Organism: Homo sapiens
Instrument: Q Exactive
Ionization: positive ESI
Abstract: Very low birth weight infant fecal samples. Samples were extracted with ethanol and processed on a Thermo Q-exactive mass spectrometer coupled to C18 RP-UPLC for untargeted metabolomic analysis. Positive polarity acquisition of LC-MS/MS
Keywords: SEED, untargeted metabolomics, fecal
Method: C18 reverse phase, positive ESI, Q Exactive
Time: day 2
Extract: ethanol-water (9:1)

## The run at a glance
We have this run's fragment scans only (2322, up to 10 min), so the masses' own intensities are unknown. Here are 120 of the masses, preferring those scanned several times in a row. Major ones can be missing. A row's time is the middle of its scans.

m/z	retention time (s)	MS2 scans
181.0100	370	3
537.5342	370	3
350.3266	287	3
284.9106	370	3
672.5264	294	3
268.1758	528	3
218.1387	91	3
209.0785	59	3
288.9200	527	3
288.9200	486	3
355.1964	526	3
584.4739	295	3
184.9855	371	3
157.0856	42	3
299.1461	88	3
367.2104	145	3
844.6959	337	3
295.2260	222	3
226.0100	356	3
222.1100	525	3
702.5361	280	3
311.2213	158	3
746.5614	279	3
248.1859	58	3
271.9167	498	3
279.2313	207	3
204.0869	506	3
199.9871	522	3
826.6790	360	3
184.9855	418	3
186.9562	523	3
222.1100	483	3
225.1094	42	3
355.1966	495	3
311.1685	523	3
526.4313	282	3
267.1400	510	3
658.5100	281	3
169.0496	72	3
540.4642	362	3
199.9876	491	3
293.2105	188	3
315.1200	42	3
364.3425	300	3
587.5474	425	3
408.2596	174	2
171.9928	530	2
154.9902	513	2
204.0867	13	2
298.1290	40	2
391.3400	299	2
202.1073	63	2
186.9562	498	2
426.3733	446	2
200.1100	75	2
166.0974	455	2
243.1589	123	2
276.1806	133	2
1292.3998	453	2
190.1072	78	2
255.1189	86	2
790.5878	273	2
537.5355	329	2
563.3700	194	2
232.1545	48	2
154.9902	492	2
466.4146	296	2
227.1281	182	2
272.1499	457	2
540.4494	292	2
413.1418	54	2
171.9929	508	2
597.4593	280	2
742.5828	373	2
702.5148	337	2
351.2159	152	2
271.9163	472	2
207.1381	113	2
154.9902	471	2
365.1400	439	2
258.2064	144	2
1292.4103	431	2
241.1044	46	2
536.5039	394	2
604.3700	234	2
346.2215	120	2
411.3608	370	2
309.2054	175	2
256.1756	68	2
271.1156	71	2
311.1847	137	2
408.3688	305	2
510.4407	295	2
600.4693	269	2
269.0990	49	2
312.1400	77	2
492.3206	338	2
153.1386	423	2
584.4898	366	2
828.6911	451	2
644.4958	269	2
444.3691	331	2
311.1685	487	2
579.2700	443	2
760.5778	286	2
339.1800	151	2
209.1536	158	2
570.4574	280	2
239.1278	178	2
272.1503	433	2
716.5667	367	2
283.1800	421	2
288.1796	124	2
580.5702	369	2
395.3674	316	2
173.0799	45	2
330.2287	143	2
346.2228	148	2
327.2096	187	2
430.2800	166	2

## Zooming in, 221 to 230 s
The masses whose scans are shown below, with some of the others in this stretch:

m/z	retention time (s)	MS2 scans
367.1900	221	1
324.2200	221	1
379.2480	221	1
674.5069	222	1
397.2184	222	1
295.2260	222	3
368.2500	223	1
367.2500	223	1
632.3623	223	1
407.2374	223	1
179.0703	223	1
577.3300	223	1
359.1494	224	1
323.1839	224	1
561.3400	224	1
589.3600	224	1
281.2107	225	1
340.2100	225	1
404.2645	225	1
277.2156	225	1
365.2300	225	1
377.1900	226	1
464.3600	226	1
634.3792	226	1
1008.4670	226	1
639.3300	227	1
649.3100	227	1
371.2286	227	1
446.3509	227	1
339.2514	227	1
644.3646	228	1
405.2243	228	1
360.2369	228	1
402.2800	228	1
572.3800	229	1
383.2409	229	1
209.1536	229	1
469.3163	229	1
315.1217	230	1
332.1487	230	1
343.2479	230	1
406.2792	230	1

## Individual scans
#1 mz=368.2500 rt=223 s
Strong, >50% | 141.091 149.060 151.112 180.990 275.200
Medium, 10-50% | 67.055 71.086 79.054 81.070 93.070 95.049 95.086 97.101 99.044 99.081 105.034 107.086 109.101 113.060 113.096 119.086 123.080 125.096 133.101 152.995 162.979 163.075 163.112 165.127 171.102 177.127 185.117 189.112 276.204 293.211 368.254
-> Ion formula probably C21H35O5+. The selected precursor is its M+1 isotope peak.

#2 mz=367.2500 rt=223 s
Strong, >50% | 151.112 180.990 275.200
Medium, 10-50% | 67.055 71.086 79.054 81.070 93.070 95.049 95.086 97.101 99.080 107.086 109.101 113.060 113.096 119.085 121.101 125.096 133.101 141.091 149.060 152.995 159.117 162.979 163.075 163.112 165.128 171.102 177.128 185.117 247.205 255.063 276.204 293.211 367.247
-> Ion C21H35O5+, likely [M+H]+ of C21H34O5; structure open.
Annotated peaks: m/z 367.247 precursor; m/z 293.211 C18H29O3+ (C3H6O2 lost); m/z 275.200 C18H27O2+ (C3H8O3 lost); m/z 247.205 C17H27O+ (C4H8O4 lost); m/z 185.117 C10H17O3+ (C11H18O2 lost); m/z 177.128 C12H17O+ (C9H18O4 lost); m/z 171.102 C9H15O3+ (C12H20O2 lost); m/z 165.128 C11H17O+; m/z 163.112 C11H15O+; m/z 163.075 C10H11O2+; m/z 159.117 C12H15+; m/z 151.112 C10H15O+; m/z 149.060 C9H9O2+; m/z 141.091 C8H13O2+; m/z 133.101 C10H13+; m/z 125.096 C8H13O+; m/z 121.101 C9H13+; m/z 119.085 C9H11+; m/z 113.096 C7H13O+; m/z 113.060 C6H9O2+; m/z 109.101 C8H13+; m/z 107.086 C8H11+; m/z 99.080 C6H11O+; m/z 97.101 C7H13+; m/z 95.086 C7H11+; m/z 95.049 C6H7O+; m/z 93.070 C7H9+; m/z 81.070 C6H9+; m/z 79.054 C6H7+; m/z 71.086 C5H11+; m/z 67.055 C5H7+

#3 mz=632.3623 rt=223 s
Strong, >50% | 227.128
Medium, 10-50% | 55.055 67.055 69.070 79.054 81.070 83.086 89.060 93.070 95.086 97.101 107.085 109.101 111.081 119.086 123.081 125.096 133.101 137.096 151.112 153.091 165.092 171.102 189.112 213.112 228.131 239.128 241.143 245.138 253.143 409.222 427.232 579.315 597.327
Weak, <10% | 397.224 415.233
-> Mass differences fit H2O + NH3 to 597.327. Fragments with one fitting formula: 133.101 C10H13+, 119.086 C9H11+, 109.101 C8H13+, 107.085 C8H11+, 97.101 C7H13+, 95.086 C7H11+, 93.070 C7H9+, 89.060 C4H9O2+, 83.086 C6H11+, 81.070 C6H9+, 79.054 C6H7+, 69.070 C5H9+, 67.055 C5H7+, 55.055 C4H7+. Formula candidates: C31H54NO12+, score 0.15. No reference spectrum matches.

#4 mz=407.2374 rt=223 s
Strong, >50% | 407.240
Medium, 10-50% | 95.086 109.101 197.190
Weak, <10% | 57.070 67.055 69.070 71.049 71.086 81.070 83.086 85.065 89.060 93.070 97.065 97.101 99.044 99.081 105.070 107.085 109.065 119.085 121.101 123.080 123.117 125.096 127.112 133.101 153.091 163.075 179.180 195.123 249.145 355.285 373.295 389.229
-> Ion formula probably C21H36NaO6+.
Annotated peaks: m/z 407.240 precursor; m/z 389.229 C21H34NaO5+ (H2O lost); m/z 249.145 C13H22NaO3+ (C8H14O3 lost); m/z 197.190 C13H25O+; m/z 195.123 C8H19O5+; m/z 179.180 C13H23+; m/z 163.075 C10H11O2+; m/z 153.091 C9H13O2+; m/z 133.101 C10H13+; m/z 127.112 C8H15O+; m/z 125.096 C8H13O+; m/z 123.117 C9H15+; m/z 123.080 C8H11O+; m/z 121.101 C9H13+; m/z 119.085 C9H11+; m/z 109.101 C8H13+; m/z 109.065 C7H9O+; m/z 107.085 C8H11+; m/z 105.070 C8H9+; m/z 99.081 C6H11O+; m/z 99.044 C5H7O2+; m/z 97.101 C7H13+; m/z 97.065 C6H9O+; m/z 95.086 C7H11+; m/z 93.070 C7H9+; m/z 85.065 C5H9O+; m/z 83.086 C6H11+; m/z 81.070 C6H9+; m/z 71.086 C5H11+; m/z 71.049 C4H7O+; m/z 69.070 C5H9+; m/z 67.055 C5H7+; m/z 57.070 C4H9+

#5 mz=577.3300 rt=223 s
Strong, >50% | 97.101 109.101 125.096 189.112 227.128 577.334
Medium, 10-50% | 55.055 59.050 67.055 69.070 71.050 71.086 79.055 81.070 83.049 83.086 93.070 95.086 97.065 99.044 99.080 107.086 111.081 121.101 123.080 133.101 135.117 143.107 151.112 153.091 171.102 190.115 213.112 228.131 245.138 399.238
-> Fragments with one fitting formula: 135.117 C10H15+, 133.101 C10H13+, 121.101 C9H13+, 109.101 C8H13+, 107.086 C8H11+, 97.101 C7H13+, 95.086 C7H11+, 93.070 C7H9+, 83.086 C6H11+, 81.070 C6H9+, 79.055 C6H7+, 71.086 C5H11+, 69.070 C5H9+, 67.055 C5H7+, 59.050 C3H7O+, 55.055 C4H7+. No confident formula. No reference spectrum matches.

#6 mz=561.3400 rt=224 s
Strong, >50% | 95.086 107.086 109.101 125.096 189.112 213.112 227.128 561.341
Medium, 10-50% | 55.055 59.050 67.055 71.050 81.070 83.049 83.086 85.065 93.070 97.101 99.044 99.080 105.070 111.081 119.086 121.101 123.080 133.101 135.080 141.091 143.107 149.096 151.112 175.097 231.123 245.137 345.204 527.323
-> Ion formula probably C30H50NaO8+. The call may need more than this one scan.
Annotated peaks: m/z 561.341 precursor; m/z 231.123 C11H19O5+; m/z 227.128 C12H19O4+; m/z 213.112 C11H17O4+; m/z 189.112 C9H17O4+; m/z 175.097 C8H15O4+; m/z 151.112 C10H15O+; m/z 149.096 C10H13O+; m/z 143.107 C8H15O2+; m/z 141.091 C8H13O2+; m/z 135.080 C9H11O+; m/z 133.101 C10H13+; m/z 125.096 C8H13O+; m/z 123.080 C8H11O+; m/z 121.101 C9H13+; m/z 119.086 C9H11+; m/z 111.081 C7H11O+; m/z 109.101 C8H13+; m/z 107.086 C8H11+; m/z 105.070 C8H9+; m/z 99.080 C6H11O+; m/z 99.044 C5H7O2+; m/z 97.101 C7H13+; m/z 95.086 C7H11+; m/z 93.070 C7H9+; m/z 85.065 C5H9O+; m/z 83.086 C6H11+; m/z 83.049 C5H7O+; m/z 81.070 C6H9+; m/z 71.050 C4H7O+; m/z 67.055 C5H7+; m/z 59.050 C3H7O+; m/z 55.055 C4H7+

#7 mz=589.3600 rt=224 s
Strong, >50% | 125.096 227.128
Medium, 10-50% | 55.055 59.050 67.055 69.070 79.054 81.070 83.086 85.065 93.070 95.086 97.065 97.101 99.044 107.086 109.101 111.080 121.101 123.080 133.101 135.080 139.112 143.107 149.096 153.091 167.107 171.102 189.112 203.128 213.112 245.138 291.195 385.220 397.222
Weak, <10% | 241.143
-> Ion formula probably C30H53O11+. This ion alone may not settle the call.
Annotated peaks: m/z 397.222 C21H33O7+ (C9H20O4 lost); m/z 385.220 C20H33O7+; m/z 291.195 C18H27O3+; m/z 245.138 C12H21O5+; m/z 241.143 C13H21O4+; m/z 227.128 C12H19O4+; m/z 213.112 C11H17O4+; m/z 203.128 C10H19O4+; m/z 189.112 C9H17O4+; m/z 171.102 C9H15O3+; m/z 167.107 C10H15O2+; m/z 153.091 C9H13O2+; m/z 149.096 C10H13O+; m/z 143.107 C8H15O2+; m/z 139.112 C9H15O+; m/z 135.080 C9H11O+; m/z 133.101 C10H13+; m/z 125.096 C8H13O+; m/z 123.080 C8H11O+; m/z 121.101 C9H13+; m/z 111.080 C7H11O+; m/z 109.101 C8H13+; m/z 107.086 C8H11+; m/z 99.044 C5H7O2+; m/z 97.101 C7H13+; m/z 97.065 C6H9O+; m/z 95.086 C7H11+; m/z 93.070 C7H9+; m/z 85.065 C5H9O+; m/z 83.086 C6H11+; m/z 81.070 C6H9+; m/z 79.054 C6H7+; m/z 69.070 C5H9+; m/z 67.055 C5H7+; m/z 59.050 C3H7O+; m/z 55.055 C4H7+

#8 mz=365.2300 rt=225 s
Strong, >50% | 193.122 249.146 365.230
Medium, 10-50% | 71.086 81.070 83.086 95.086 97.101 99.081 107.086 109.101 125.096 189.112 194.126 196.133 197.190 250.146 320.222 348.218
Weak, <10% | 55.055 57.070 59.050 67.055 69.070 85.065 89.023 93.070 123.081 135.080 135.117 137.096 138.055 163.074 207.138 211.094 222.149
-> Ion formula probably C21H33O5+. A better scan would help confirm this.
Annotated peaks: m/z 365.230 precursor; m/z 207.138 C13H19O2+ (C8H14O3 lost); m/z 197.190 C13H25O+ (C8H8O4 lost); m/z 193.122 C12H17O2+ (C9H16O3 lost); m/z 189.112 C9H17O4+ (C12H16O lost); m/z 137.096 C9H13O+; m/z 135.117 C10H15+; m/z 135.080 C9H11O+; m/z 125.096 C8H13O+; m/z 123.081 C8H11O+; m/z 109.101 C8H13+; m/z 107.086 C8H11+; m/z 99.081 C6H11O+; m/z 97.101 C7H13+; m/z 95.086 C7H11+; m/z 93.070 C7H9+; m/z 89.023 C3H5O3+; m/z 85.065 C5H9O+; m/z 83.086 C6H11+; m/z 81.070 C6H9+; m/z 71.086 C5H11+; m/z 69.070 C5H9+; m/z 67.055 C5H7+; m/z 59.050 C3H7O+; m/z 57.070 C4H9+; m/z 55.055 C4H7+

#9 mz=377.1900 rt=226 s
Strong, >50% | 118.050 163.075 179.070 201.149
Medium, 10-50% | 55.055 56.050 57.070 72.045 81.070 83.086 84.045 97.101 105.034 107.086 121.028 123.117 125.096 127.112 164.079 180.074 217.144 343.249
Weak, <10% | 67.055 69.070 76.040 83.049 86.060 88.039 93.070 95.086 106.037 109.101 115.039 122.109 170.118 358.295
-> Fragments with one fitting formula: 123.117 C9H15+, 118.050 C4H8NO3+, 115.039 C5H7O3+, 109.101 C8H13+, 107.086 C8H11+, 97.101 C7H13+, 95.086 C7H11+, 93.070 C7H9+, 88.039 C3H6NO2+, 86.060 C4H8NO+, 84.045 C4H6NO+, 83.086 C6H11+, 81.070 C6H9+, 76.040 C2H6NO2+, 72.045 C3H6NO+, 69.070 C5H9+, 67.055 C5H7+, 57.070 C4H9+, 56.050 C3H6N+, 55.055 C4H7+. No confident formula. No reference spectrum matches.

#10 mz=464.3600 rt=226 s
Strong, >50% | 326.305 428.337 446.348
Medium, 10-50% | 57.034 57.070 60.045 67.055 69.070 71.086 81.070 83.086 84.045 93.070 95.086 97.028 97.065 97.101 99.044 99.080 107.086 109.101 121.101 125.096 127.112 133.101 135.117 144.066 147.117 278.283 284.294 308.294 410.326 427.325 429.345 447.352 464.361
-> Ion formula probably C24H50NO7+. This ion alone may not settle the call.
Annotated peaks: m/z 464.361 precursor; m/z 446.348 C24H48NO6+ (H2O lost); m/z 428.337 C24H46NO5+ (2 H2O lost); m/z 410.326 C24H44NO4+ (3 H2O lost); m/z 326.305 C20H40NO2+ (C4H10O5 lost); m/z 284.294 C18H38NO+ (C6H12O6 lost); m/z 147.117 C11H15+; m/z 144.066 C6H10NO3+; m/z 135.117 C10H15+; m/z 133.101 C10H13+; m/z 127.112 C8H15O+; m/z 125.096 C8H13O+; m/z 121.101 C9H13+; m/z 109.101 C8H13+; m/z 107.086 C8H11+; m/z 99.080 C6H11O+; m/z 99.044 C5H7O2+; m/z 97.101 C7H13+; m/z 97.065 C6H9O+; m/z 97.028 C5H5O2+; m/z 95.086 C7H11+; m/z 93.070 C7H9+; m/z 84.045 C4H6NO+; m/z 83.086 C6H11+; m/z 81.070 C6H9+; m/z 71.086 C5H11+; m/z 69.070 C5H9+; m/z 67.055 C5H7+; m/z 60.045 C2H6NO+; m/z 57.070 C4H9+; m/z 57.034 C3H5O+

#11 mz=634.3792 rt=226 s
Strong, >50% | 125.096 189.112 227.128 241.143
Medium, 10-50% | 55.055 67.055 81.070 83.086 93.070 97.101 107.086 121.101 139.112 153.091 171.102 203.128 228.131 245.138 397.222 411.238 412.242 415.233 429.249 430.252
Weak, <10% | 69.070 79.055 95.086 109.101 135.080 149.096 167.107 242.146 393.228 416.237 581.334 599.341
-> Ion formula probably C31H56NO12+.
Annotated peaks: m/z 599.341 C31H51O11+ (H2O + NH3 lost); m/z 581.334 C31H49O10+ (2 H2O + NH3 lost); m/z 429.249 C22H37O8+; m/z 415.233 C21H35O8+; m/z 411.238 C22H35O7+; m/z 397.222 C21H33O7+; m/z 245.138 C12H21O5+; m/z 241.143 C13H21O4+; m/z 227.128 C12H19O4+; m/z 203.128 C10H19O4+; m/z 189.112 C9H17O4+; m/z 171.102 C9H15O3+; m/z 167.107 C10H15O2+; m/z 153.091 C9H13O2+; m/z 149.096 C10H13O+; m/z 139.112 C9H15O+; m/z 135.080 C9H11O+; m/z 125.096 C8H13O+; m/z 121.101 C9H13+; m/z 109.101 C8H13+; m/z 107.086 C8H11+; m/z 97.101 C7H13+; m/z 95.086 C7H11+; m/z 93.070 C7H9+; m/z 83.086 C6H11+; m/z 81.070 C6H9+; m/z 79.055 C6H7+; m/z 69.070 C5H9+; m/z 67.055 C5H7+; m/z 55.055 C4H7+

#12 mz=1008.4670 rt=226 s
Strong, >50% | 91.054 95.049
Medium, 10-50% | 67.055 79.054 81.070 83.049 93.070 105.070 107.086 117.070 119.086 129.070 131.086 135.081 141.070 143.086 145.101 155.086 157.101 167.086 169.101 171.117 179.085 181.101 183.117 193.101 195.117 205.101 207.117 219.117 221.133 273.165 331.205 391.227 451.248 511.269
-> Fragments with one fitting formula: 171.117 C13H15+, 169.101 C13H13+, 157.101 C12H13+, 155.086 C12H11+, 145.101 C11H13+, 143.086 C11H11+, 141.070 C11H9+, 131.086 C10H11+, 129.070 C10H9+, 119.086 C9H11+, 117.070 C9H9+, 107.086 C8H11+, 105.070 C8H9+, 93.070 C7H9+, 91.054 C7H7+, 81.070 C6H9+, 79.054 C6H7+, 67.055 C5H7+. No confident formula. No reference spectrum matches.

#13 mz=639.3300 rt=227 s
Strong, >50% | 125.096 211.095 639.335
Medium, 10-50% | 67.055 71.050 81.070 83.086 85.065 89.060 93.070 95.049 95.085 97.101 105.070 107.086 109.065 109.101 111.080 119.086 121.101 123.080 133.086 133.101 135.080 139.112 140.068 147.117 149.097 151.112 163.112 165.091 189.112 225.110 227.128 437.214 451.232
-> Ion formula probably C31H52NaO12+.
Annotated peaks: m/z 639.335 precursor; m/z 227.128 C12H19O4+; m/z 225.110 C10H18NaO4+; m/z 211.095 C9H16NaO4+; m/z 189.112 C9H17O4+; m/z 165.091 C10H13O2+; m/z 163.112 C11H15O+; m/z 151.112 C10H15O+; m/z 149.097 C10H13O+; m/z 147.117 C11H15+; m/z 139.112 C9H15O+; m/z 135.080 C9H11O+; m/z 133.101 C10H13+; m/z 133.086 C6H13O3+; m/z 125.096 C8H13O+; m/z 123.080 C8H11O+; m/z 121.101 C9H13+; m/z 119.086 C9H11+; m/z 111.080 C7H11O+; m/z 109.101 C8H13+; m/z 109.065 C7H9O+; m/z 107.086 C8H11+; m/z 105.070 C8H9+; m/z 97.101 C7H13+; m/z 95.085 C7H11+; m/z 95.049 C6H7O+; m/z 93.070 C7H9+; m/z 89.060 C4H9O2+; m/z 85.065 C5H9O+; m/z 83.086 C6H11+; m/z 81.070 C6H9+; m/z 71.050 C4H7O+; m/z 67.055 C5H7+

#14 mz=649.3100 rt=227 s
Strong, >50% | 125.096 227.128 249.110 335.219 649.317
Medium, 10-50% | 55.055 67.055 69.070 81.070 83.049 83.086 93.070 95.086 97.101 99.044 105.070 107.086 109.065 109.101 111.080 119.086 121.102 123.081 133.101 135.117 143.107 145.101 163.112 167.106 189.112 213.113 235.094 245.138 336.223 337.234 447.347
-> Fragments with one fitting formula: 145.101 C11H13+, 135.117 C10H15+, 133.101 C10H13+, 121.102 C9H13+, 119.086 C9H11+, 109.101 C8H13+, 107.086 C8H11+, 105.070 C8H9+, 97.101 C7H13+, 95.086 C7H11+, 93.070 C7H9+, 83.086 C6H11+, 81.070 C6H9+, 69.070 C5H9+, 67.055 C5H7+, 55.055 C4H7+. No confident formula. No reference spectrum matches.

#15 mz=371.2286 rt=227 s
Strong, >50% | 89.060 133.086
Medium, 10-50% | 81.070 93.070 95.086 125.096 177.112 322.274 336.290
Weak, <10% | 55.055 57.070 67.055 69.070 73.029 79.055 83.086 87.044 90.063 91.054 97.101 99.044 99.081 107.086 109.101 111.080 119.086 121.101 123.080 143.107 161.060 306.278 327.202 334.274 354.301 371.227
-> Tentatively Octaethylene glycol, OCCOCCOCCOCCOCCOCCOCCOCCO (C16H34O9, [M+H]+). A better scan would help confirm this.
Annotated peaks: m/z 371.227 precursor; m/z 327.202 C14H31O8+ (C2H4O lost); m/z 177.112 C8H17O4+ (C8H18O5 lost); m/z 161.060 C10H9O2+; m/z 143.107 C8H15O2+; m/z 133.086 C6H13O3+; m/z 125.096 C8H13O+; m/z 123.080 C8H11O+; m/z 121.101 C9H13+; m/z 119.086 C9H11+; m/z 111.080 C7H11O+; m/z 109.101 C8H13+; m/z 107.086 C8H11+; m/z 99.081 C6H11O+; m/z 99.044 C5H7O2+; m/z 97.101 C7H13+; m/z 95.086 C7H11+; m/z 93.070 C7H9+; m/z 91.054 C7H7+; m/z 89.060 C4H9O2+; m/z 87.044 C4H7O2+; m/z 83.086 C6H11+; m/z 81.070 C6H9+; m/z 79.055 C6H7+; m/z 73.029 C3H5O2+; m/z 69.070 C5H9+; m/z 67.055 C5H7+; m/z 57.070 C4H9+; m/z 55.055 C4H7+
Candidates for C16H34O9 [M+H]+, with the chance of each: Octaethylene glycol, OCCOCCOCCOCCOCCOCCOCCOCCO: 64%; other: 36%

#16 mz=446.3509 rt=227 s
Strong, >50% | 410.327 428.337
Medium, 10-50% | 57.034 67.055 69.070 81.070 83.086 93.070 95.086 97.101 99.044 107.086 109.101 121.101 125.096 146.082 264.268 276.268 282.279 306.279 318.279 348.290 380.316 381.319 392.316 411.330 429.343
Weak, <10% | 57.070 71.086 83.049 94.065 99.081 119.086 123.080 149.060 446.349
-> Ion C24H48NO6+, likely [M+H]+ of C24H47NO6; structure open.
Annotated peaks: m/z 446.349 precursor; m/z 428.337 C24H46NO5+ (H2O lost); m/z 410.327 C24H44NO4+ (2 H2O lost); m/z 392.316 C24H42NO3+ (3 H2O lost); m/z 380.316 C23H42NO3+; m/z 348.290 C22H38NO2+; m/z 318.279 C21H36NO+; m/z 282.279 C18H36NO+ (C6H12O5 lost); m/z 264.268 C18H34N+ (C6H14O6 lost); m/z 149.060 C9H9O2+; m/z 146.082 C6H12NO3+; m/z 125.096 C8H13O+; m/z 123.080 C8H11O+; m/z 121.101 C9H13+; m/z 119.086 C9H11+; m/z 109.101 C8H13+; m/z 107.086 C8H11+; m/z 99.081 C6H11O+; m/z 99.044 C5H7O2+; m/z 97.101 C7H13+; m/z 95.086 C7H11+; m/z 94.065 C6H8N+; m/z 93.070 C7H9+; m/z 83.086 C6H11+; m/z 83.049 C5H7O+; m/z 81.070 C6H9+; m/z 71.086 C5H11+; m/z 69.070 C5H9+; m/z 67.055 C5H7+; m/z 57.070 C4H9+; m/z 57.034 C3H5O+

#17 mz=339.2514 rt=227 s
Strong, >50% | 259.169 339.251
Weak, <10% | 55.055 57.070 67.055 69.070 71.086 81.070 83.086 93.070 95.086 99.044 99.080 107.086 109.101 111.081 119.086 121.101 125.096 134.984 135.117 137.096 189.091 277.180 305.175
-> Ion C20H35O4+, likely [M+H]+ of C20H34O4; structure open. A better scan would help confirm this.
Annotated peaks: m/z 339.251 precursor; m/z 277.180 C17H25O3+; m/z 259.169 C17H23O2+; m/z 137.096 C9H13O+; m/z 135.117 C10H15+; m/z 125.096 C8H13O+; m/z 121.101 C9H13+; m/z 119.086 C9H11+; m/z 111.081 C7H11O+; m/z 109.101 C8H13+; m/z 107.086 C8H11+; m/z 99.080 C6H11O+; m/z 99.044 C5H7O2+; m/z 95.086 C7H11+; m/z 93.070 C7H9+; m/z 83.086 C6H11+; m/z 81.070 C6H9+; m/z 71.086 C5H11+; m/z 69.070 C5H9+; m/z 67.055 C5H7+; m/z 57.070 C4H9+; m/z 55.055 C4H7+

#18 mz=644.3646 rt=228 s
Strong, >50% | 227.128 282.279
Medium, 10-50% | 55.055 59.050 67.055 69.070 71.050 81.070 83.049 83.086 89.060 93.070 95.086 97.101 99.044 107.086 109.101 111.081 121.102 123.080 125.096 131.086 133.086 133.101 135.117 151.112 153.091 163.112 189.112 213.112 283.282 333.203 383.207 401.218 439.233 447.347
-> Fragments with one fitting formula: 135.117 C10H15+, 133.101 C10H13+, 131.086 C10H11+, 121.102 C9H13+, 109.101 C8H13+, 107.086 C8H11+, 97.101 C7H13+, 95.086 C7H11+, 93.070 C7H9+, 89.060 C4H9O2+, 83.086 C6H11+, 81.070 C6H9+, 69.070 C5H9+, 67.055 C5H7+, 59.050 C3H7O+, 55.055 C4H7+. No confident formula. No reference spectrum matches.

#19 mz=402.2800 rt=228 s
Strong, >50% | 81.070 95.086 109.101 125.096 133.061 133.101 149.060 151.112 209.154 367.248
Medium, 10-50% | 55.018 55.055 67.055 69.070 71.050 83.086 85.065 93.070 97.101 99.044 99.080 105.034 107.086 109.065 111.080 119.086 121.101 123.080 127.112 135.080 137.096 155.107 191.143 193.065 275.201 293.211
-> Fragments with one fitting formula: 133.101 C10H13+, 121.101 C9H13+, 119.086 C9H11+, 109.101 C8H13+, 107.086 C8H11+, 97.101 C7H13+, 95.086 C7H11+, 93.070 C7H9+, 83.086 C6H11+, 81.070 C6H9+, 69.070 C5H9+, 67.055 C5H7+, 55.055 C4H7+, 55.018 C3H3O+. No confident formula. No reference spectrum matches.

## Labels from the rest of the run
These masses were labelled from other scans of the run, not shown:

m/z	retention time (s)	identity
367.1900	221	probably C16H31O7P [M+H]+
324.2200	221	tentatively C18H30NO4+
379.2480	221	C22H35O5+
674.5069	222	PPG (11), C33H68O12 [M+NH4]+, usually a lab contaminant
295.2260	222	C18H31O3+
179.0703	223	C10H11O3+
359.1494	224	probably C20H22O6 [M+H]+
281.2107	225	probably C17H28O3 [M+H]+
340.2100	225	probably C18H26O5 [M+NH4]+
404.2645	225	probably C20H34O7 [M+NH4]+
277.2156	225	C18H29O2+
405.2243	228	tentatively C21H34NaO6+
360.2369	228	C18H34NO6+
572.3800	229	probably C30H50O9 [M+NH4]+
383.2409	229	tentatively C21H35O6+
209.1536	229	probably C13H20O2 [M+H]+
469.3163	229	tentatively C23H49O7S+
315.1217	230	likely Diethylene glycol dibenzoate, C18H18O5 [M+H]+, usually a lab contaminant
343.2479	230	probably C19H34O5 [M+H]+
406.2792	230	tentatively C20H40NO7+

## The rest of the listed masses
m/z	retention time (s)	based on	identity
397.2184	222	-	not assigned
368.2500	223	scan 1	perhaps an isotope peak of C21H35O5+
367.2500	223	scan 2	probably C21H34O5 [M+H]+
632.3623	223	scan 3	not assigned
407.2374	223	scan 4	tentatively C21H36NaO6+
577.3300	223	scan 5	not assigned
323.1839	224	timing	probably [M+H]+ of the molecule that gives 340.2100 (C18H26O5)
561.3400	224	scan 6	tentatively C30H50NaO8+
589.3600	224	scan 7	tentatively C30H53O11+
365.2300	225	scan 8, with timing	tentatively C21H33O5+, though it may just be [M+Na]+ of the molecule that gives 343.2479 (C19H34O5)
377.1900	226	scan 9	not assigned
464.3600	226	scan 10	tentatively C24H50NO7+
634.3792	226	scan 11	tentatively C31H56NO12+
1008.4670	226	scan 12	not assigned
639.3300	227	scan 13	tentatively C31H52NaO12+
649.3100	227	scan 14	not assigned
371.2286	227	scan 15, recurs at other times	tentatively Octaethylene glycol, C16H34O9 [M+H]+, usually a lab contaminant (perhaps background, or a peak's tail)
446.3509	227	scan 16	probably C24H47NO6 [M+H]+
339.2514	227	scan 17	probably C20H34O4 [M+H]+
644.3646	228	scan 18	not assigned
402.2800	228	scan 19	not assigned
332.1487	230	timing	probably [M+NH4]+ of the molecule that gives 315.1217 (likely Diethylene glycol dibenzoate), usually a lab contaminant

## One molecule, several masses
- At 225 s, 2 masses probably come from one molecule, C18H26O5: 340.2100 [M+NH4]+ and 323.1839 [M+H]+.
- At 230 s, 2 masses probably come from one molecule, likely Diethylene glycol dibenzoate (C18H18O5), usually a lab contaminant: 315.1217 [M+H]+ and 332.1487 [M+NH4]+.